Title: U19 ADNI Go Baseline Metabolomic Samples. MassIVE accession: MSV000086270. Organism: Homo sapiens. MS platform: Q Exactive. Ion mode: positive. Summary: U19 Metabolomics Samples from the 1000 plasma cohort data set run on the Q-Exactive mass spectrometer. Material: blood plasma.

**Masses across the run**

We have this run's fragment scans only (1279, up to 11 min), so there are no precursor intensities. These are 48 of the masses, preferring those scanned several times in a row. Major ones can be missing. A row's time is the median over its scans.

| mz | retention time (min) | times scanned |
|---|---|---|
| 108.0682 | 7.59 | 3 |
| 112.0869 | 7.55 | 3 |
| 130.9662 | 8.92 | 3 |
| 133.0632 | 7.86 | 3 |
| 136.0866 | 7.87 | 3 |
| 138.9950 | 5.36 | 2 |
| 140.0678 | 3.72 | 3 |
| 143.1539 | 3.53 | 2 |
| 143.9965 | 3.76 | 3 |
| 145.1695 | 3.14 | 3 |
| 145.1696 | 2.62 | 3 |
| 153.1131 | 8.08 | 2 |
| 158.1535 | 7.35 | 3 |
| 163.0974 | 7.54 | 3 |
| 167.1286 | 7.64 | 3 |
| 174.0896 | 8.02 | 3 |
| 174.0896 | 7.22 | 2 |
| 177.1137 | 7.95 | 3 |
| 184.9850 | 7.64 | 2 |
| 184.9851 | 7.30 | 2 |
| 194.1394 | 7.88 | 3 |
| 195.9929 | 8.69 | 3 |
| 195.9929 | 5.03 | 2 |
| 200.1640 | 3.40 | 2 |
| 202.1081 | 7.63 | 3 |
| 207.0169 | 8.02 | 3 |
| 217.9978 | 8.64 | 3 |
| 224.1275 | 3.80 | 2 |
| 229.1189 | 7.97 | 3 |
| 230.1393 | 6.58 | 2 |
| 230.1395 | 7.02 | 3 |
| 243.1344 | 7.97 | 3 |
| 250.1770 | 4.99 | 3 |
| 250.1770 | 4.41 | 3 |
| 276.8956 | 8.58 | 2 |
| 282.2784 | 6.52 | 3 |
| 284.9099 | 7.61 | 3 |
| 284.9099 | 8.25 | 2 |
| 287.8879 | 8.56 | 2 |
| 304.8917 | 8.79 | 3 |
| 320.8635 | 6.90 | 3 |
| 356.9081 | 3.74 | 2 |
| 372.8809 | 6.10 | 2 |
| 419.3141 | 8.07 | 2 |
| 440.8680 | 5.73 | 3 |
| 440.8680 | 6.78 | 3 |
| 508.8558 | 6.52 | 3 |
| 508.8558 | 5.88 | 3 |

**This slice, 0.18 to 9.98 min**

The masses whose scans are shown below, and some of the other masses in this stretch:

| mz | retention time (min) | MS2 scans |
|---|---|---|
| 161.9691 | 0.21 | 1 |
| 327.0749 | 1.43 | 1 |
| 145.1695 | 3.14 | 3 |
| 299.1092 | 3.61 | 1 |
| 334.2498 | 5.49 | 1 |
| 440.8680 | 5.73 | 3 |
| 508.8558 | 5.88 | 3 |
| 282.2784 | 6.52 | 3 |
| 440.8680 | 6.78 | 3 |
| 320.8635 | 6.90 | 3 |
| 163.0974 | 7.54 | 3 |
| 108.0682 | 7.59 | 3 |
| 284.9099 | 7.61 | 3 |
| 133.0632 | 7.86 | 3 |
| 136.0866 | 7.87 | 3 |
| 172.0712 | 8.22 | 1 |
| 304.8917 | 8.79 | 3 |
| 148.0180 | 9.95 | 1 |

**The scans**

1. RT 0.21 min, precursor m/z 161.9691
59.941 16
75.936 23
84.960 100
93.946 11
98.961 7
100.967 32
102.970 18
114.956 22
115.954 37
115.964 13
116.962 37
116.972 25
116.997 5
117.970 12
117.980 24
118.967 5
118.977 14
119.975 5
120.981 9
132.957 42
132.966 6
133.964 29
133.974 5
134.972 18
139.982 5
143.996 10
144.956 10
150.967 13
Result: Reads as inorganic or metal-containing ion. Confidence 0.80.

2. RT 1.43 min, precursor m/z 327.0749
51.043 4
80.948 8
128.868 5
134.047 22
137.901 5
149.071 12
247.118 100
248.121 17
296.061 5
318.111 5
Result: Ion formula probably C12H15N4O5S+. Confidence 0.68.
Peaks: 134.047 = C7H6N2O+• | 149.071 = C8H9N2O+ | 247.118 = C12H15N4O2+ loss of SO3

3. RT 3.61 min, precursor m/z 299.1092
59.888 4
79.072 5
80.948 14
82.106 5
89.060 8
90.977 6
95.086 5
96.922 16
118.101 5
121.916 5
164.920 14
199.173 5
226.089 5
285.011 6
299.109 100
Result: Composition C12H20NaO7+; not identified further. This ion alone may not settle the call.

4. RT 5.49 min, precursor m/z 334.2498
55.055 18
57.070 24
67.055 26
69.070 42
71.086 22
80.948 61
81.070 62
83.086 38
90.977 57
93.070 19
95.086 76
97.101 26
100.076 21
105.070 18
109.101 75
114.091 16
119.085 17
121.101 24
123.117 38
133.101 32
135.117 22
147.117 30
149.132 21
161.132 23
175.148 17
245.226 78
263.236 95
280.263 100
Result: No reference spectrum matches. Formula: undetermined. By mass alone: 161.132 C12H17+, 149.132 C11H17+, 147.117 C11H15+, 135.117 C10H15+, 133.101 C10H13+, 123.117 C9H15+, 121.101 C9H13+, 119.085 C9H11+, 114.091 C6H12NO+, 109.101 C8H13+, 105.070 C8H9+, 100.076 C5H10NO+, 97.101 C7H13+, 95.086 C7H11+, 93.070 C7H9+, 83.086 C6H11+, 81.070 C6H9+, 71.086 C5H11+, 69.070 C5H9+, 67.055 C5H7+.

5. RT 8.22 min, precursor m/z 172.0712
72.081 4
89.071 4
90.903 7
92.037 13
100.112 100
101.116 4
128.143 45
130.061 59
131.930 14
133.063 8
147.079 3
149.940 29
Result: Ion formula probably C6H10N3O3+. Much of the strong signal is not assigned to this ion.

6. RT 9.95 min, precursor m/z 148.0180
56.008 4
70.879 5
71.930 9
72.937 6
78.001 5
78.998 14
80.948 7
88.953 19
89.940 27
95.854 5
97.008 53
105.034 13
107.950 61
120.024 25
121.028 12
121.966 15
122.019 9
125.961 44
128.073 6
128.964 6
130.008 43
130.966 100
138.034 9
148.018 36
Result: Likely iron adduct ion: FeC4H12O2+. Confidence 0.97.

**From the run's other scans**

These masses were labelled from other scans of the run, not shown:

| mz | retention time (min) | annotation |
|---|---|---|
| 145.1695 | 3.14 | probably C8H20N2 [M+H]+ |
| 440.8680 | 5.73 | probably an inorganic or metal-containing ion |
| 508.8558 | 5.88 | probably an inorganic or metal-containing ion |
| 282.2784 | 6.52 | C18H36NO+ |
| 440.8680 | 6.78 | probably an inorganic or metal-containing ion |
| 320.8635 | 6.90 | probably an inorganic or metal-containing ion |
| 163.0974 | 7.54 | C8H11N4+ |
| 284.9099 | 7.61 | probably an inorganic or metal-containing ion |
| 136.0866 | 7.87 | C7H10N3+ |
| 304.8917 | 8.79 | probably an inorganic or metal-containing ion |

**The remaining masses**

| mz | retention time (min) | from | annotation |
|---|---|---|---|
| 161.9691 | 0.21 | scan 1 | probably an inorganic or metal-containing ion |
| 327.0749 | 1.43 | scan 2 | tentatively C12H15N4O5S+ |
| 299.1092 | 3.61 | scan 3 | probably C12H20NaO7+ |
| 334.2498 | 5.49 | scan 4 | unassigned |
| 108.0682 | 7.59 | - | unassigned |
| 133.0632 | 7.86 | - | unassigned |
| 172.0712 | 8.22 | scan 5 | tentatively C6H10N3O3+ (the spectrum may be mixed) |
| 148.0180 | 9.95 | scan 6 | probably an iron adduct ion |